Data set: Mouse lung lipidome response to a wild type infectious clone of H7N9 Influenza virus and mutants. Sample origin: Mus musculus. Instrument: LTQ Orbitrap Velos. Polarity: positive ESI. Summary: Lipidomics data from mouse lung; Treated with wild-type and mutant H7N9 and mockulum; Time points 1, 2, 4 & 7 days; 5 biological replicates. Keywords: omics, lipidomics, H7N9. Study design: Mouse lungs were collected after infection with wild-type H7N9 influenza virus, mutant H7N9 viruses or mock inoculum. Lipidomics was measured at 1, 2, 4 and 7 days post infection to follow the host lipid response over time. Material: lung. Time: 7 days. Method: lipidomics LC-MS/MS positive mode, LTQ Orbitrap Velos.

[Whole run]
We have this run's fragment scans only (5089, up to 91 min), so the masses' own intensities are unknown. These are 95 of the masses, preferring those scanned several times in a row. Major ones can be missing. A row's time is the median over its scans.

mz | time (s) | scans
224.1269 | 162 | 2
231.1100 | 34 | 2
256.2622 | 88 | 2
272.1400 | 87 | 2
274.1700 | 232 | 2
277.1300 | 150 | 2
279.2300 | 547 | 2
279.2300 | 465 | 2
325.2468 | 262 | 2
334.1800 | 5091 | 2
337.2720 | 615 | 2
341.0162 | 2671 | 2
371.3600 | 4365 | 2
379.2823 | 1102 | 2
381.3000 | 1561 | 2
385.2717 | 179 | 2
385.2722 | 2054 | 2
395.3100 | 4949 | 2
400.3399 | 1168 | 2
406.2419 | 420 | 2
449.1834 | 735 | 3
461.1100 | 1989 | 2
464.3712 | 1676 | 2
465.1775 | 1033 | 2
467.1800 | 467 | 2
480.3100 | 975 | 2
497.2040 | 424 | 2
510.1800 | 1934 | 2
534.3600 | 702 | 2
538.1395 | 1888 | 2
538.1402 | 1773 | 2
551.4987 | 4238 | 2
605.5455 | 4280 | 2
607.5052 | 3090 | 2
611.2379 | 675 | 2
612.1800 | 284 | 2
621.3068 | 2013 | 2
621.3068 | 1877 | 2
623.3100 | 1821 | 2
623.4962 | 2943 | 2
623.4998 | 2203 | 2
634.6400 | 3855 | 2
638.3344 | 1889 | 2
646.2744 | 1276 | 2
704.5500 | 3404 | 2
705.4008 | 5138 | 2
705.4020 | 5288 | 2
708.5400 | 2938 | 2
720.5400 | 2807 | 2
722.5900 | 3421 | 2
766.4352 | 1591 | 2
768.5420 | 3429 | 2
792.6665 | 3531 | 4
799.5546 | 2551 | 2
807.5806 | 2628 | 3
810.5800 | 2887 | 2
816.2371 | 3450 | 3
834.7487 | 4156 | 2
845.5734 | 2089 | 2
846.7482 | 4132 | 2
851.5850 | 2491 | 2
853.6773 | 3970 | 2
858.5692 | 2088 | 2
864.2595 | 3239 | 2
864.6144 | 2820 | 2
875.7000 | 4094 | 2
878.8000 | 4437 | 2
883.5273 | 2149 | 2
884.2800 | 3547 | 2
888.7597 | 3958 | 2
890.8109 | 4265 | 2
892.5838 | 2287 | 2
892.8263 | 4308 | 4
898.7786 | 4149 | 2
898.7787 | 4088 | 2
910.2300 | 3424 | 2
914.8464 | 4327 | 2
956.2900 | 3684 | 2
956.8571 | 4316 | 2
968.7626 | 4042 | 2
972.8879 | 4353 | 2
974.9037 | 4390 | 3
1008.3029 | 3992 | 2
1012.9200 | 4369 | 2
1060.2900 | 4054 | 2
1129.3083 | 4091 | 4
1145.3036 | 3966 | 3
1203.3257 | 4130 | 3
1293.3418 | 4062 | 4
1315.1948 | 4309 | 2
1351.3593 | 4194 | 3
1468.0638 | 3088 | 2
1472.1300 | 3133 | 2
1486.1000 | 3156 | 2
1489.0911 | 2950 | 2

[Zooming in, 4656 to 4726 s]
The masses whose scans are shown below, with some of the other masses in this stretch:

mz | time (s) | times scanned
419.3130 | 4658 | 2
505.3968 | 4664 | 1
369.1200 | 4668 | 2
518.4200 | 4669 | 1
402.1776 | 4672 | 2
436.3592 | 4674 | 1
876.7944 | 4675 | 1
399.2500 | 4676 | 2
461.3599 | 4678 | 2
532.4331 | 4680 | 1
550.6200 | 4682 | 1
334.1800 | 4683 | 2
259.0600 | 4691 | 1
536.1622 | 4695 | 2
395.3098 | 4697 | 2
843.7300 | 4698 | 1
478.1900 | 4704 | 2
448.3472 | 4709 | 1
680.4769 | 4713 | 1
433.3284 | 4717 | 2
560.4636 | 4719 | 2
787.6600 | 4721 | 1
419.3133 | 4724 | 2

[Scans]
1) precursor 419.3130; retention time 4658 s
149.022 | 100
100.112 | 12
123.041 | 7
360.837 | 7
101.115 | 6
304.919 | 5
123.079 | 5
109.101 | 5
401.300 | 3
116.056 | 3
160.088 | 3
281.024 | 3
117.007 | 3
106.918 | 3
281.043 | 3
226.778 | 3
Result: C26H43O4+; most likely C26H42O4 as [M+H]+. No structure assigned. Likely class: Benzene and substituted derivatives.
Fragment ions: m/z 109.101 C8H13+; m/z 123.079 C8H11O+; m/z 149.022 C8H5O3+
Candidates for C26H42O4 [M+H]+, with the chance of each: Diisononyl phthalate, CC(C)CCCCCCOC(=O)c1ccccc1C(=O)OCCCCCCC(C)C, p=0.09; Octyl decyl phthalate, CCCCCCCCCCOC(=O)c1ccccc1C(=O)OCCCCCCCC, p=0.05; Dinonyl phthalate, CCCCCCCCCOC(=O)c1ccccc1C(=O)OCCCCCCCCC, p=0.03; other, p=0.83

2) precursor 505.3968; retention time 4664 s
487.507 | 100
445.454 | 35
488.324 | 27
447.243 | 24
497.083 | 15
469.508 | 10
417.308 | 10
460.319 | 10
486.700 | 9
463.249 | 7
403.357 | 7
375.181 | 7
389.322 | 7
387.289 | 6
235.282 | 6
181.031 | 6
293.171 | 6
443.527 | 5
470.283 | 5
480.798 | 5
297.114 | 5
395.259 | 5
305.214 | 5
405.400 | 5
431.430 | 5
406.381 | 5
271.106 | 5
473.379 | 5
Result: Best ion formula, uncertain: C30H53N2O4+. This scan alone may not settle the call. Much of the strong signal is not assigned to this ion.

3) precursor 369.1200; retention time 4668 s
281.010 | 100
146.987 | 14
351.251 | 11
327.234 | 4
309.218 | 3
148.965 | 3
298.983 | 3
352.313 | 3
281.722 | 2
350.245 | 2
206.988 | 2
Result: Reads as siloxane background ion. This scan alone may not settle the call.

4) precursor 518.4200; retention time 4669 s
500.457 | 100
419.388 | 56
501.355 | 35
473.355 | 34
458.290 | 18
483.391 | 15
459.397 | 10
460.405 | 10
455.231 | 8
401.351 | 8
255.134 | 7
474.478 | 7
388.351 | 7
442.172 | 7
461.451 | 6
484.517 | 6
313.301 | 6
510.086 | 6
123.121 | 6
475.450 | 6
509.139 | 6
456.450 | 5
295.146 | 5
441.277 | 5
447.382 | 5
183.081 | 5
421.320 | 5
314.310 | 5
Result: Best ion formula, uncertain: C32H56NO4+. This scan alone may not settle the call. Much of the strong signal is not assigned to this ion.

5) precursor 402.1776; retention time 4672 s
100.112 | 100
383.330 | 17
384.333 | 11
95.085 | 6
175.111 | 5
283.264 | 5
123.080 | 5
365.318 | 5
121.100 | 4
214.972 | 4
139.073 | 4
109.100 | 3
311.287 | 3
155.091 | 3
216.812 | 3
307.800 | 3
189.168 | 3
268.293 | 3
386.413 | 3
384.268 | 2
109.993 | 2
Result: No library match. No confident formula. Fragments with one fitting formula: 100.112 C6H14N+, 95.085 C7H11+.

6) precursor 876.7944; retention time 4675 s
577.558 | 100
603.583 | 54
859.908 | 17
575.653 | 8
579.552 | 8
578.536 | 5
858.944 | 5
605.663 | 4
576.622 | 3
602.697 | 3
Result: Composition C55H106NO6+; not identified further. This scan alone may not settle the call.

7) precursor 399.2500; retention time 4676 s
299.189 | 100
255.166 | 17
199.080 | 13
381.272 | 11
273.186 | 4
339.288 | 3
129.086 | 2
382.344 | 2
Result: Composition C18H40O7P+; not identified further. This scan alone may not settle the call. Much of the strong signal is not assigned to this ion.

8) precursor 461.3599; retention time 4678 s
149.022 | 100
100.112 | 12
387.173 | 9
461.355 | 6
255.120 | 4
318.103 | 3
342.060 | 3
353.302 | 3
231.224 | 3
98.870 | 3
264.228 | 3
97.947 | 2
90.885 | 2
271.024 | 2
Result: C29H49O4+; most likely C29H48O4 as [M+H]+. No structure assigned. Likely class: Benzene and substituted derivatives.
Fragment ions: m/z 149.022 C8H5O3+; m/z 461.355 C29H49O4+ precursor
Candidates for C29H48O4 [M+H]+, with the chance of each: 1-O-decyl 2-O-undecyl benzene-1,2-dicarboxylate, CCCCCCCCCCCOC(=O)c1ccccc1C(=O)OCCCCCCCCCC, p=0.16; 2-henicosoxycarbonylbenzoic acid, CCCCCCCCCCCCCCCCCCCCCOC(=O)c1ccccc1C(=O)O, p=0.10; 2-O-heptan-2-yl 1-O-tetradecyl benzene-1,2-dicarboxylate, CCCCCCCCCCCCCCOC(=O)c1ccccc1C(=O)OC(C)CCCCC, p=0.03; other, p=0.71

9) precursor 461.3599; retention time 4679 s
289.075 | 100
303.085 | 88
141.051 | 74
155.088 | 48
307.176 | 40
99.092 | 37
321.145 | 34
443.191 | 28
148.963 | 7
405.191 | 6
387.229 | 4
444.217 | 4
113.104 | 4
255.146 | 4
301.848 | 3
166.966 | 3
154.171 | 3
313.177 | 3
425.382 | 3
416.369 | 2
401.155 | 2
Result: Composition C29H49O4+; not identified further. This scan alone may not settle the call. Much of the strong signal is not assigned to this ion.

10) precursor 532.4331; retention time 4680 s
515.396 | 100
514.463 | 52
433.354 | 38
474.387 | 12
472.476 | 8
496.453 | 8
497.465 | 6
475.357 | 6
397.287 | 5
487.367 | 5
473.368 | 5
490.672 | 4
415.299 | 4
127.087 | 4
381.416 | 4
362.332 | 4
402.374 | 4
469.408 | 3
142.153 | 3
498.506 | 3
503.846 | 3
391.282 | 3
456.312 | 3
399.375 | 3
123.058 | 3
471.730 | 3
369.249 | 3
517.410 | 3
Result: Best ion formula, uncertain: C33H58NO4+.

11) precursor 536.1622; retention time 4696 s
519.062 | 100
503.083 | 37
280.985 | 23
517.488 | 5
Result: Reads as siloxane background ion. This scan alone may not settle the call.

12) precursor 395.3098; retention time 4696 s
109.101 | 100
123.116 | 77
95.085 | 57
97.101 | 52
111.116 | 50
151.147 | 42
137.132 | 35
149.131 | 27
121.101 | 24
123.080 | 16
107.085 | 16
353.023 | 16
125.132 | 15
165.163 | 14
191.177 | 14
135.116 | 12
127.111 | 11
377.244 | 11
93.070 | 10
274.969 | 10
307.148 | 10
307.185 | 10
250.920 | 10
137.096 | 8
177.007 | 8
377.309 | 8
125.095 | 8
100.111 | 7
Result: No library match. No confident formula. Fragments with one fitting formula: 165.163 C12H21+, 151.147 C11H19+, 149.131 C11H17+, 137.132 C10H17+, 137.096 C9H13O+, 135.116 C10H15+, 125.132 C9H17+, 123.116 C9H15+, 121.101 C9H13+, 111.116 C8H15+, 109.101 C8H13+, 107.085 C8H11+, 100.111 C6H14N+, 97.101 C7H13+, 95.085 C7H11+, 93.070 C7H9+.

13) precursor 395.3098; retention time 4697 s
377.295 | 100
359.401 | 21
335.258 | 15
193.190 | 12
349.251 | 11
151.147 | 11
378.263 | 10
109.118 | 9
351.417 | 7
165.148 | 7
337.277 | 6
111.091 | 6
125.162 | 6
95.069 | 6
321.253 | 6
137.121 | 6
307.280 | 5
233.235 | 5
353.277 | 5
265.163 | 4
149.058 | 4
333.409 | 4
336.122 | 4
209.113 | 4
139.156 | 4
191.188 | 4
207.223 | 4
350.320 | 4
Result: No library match. No confident formula. Fragments with one fitting formula: 151.147 C11H19+, 111.091 C6H11N2+.

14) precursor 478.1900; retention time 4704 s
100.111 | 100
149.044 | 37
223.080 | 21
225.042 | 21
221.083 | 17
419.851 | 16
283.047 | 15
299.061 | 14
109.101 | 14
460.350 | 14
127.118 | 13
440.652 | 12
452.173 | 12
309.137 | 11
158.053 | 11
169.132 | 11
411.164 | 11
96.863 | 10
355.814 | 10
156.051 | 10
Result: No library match. No confident formula. Fragments with one fitting formula: 109.101 C8H13+, 100.111 C6H14N+.

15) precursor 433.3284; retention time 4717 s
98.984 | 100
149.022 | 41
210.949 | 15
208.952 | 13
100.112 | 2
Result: Best ion formula, uncertain: C27H45O4+. Much of the strong signal is not assigned to this ion.

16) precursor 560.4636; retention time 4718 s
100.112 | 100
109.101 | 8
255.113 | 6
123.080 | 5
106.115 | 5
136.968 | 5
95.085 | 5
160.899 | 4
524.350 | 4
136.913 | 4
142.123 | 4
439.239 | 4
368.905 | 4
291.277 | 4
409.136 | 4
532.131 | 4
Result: Best ion formula, uncertain: C35H62NO4+. This scan alone may not settle the call.
Fragment ions: m/z 95.085 C7H11+; m/z 100.112 C6H14N+; m/z 109.101 C8H13+; m/z 123.080 C8H11O+; m/z 142.123 C8H16NO+

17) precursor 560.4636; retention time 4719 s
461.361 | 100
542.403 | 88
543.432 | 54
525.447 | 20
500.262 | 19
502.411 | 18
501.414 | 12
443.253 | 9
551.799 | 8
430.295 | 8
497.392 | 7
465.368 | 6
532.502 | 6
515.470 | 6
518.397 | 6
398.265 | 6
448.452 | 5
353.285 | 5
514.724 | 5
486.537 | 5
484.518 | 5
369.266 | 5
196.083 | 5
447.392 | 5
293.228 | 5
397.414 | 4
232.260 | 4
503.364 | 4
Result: Best ion formula, uncertain: C35H62NO4+.

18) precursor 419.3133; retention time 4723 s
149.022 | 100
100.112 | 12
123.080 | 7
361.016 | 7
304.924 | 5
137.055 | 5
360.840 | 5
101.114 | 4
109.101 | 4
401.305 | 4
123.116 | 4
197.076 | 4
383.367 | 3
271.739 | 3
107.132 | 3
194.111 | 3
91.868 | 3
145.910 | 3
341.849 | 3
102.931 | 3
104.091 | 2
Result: Best ion formula, uncertain: C26H43O4+. Likely class: Benzene and substituted derivatives. This scan alone may not settle the call.
Fragment ions: m/z 109.101 C8H13+; m/z 123.080 C8H11O+; m/z 123.116 C9H15+; m/z 149.022 C8H5O3+

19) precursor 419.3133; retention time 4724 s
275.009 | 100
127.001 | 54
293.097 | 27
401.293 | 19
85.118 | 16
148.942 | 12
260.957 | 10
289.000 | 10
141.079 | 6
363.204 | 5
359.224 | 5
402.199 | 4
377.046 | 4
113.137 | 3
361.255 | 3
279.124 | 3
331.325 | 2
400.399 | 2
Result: Composition C26H43O4+; not identified further. This scan alone may not settle the call. Much of the strong signal is not assigned to this ion.

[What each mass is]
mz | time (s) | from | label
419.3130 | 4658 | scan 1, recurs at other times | probably C26H42O4 [M+H]+ (perhaps background, or a peak's tail)
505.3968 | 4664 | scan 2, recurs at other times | tentatively C30H53N2O4+ (the spectrum may be mixed) (perhaps background, or a peak's tail)
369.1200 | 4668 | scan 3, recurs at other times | probably a siloxane background ion (perhaps background, or a peak's tail)
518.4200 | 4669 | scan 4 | tentatively C32H56NO4+ (the spectrum may be mixed)
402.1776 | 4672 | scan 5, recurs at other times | no label (perhaps background, or a peak's tail)
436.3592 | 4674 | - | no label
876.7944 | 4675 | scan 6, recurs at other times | probably C55H106NO6+ (perhaps background, or a peak's tail)
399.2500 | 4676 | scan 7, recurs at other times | probably C18H40O7P+ (the spectrum may be mixed) (perhaps background, or a peak's tail)
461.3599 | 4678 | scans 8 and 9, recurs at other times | probably C29H48O4 [M+H]+ (perhaps background, or a peak's tail)
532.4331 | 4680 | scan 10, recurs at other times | tentatively C33H58NO4+ (perhaps background, or a peak's tail)
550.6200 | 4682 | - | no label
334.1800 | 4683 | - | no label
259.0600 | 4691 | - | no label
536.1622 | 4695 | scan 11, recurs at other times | probably a siloxane background ion (perhaps background, or a peak's tail)
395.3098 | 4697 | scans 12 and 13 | no label
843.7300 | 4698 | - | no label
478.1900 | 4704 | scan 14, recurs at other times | no label (perhaps background, or a peak's tail)
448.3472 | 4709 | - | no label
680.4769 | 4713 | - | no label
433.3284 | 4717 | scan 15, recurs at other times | tentatively C27H45O4+ (the spectrum may be mixed) (perhaps background, or a peak's tail)
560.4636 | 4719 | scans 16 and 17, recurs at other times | tentatively C35H62NO4+ (perhaps background, or a peak's tail)
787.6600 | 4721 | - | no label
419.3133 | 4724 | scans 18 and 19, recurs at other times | tentatively C26H43O4+ (perhaps background, or a peak's tail)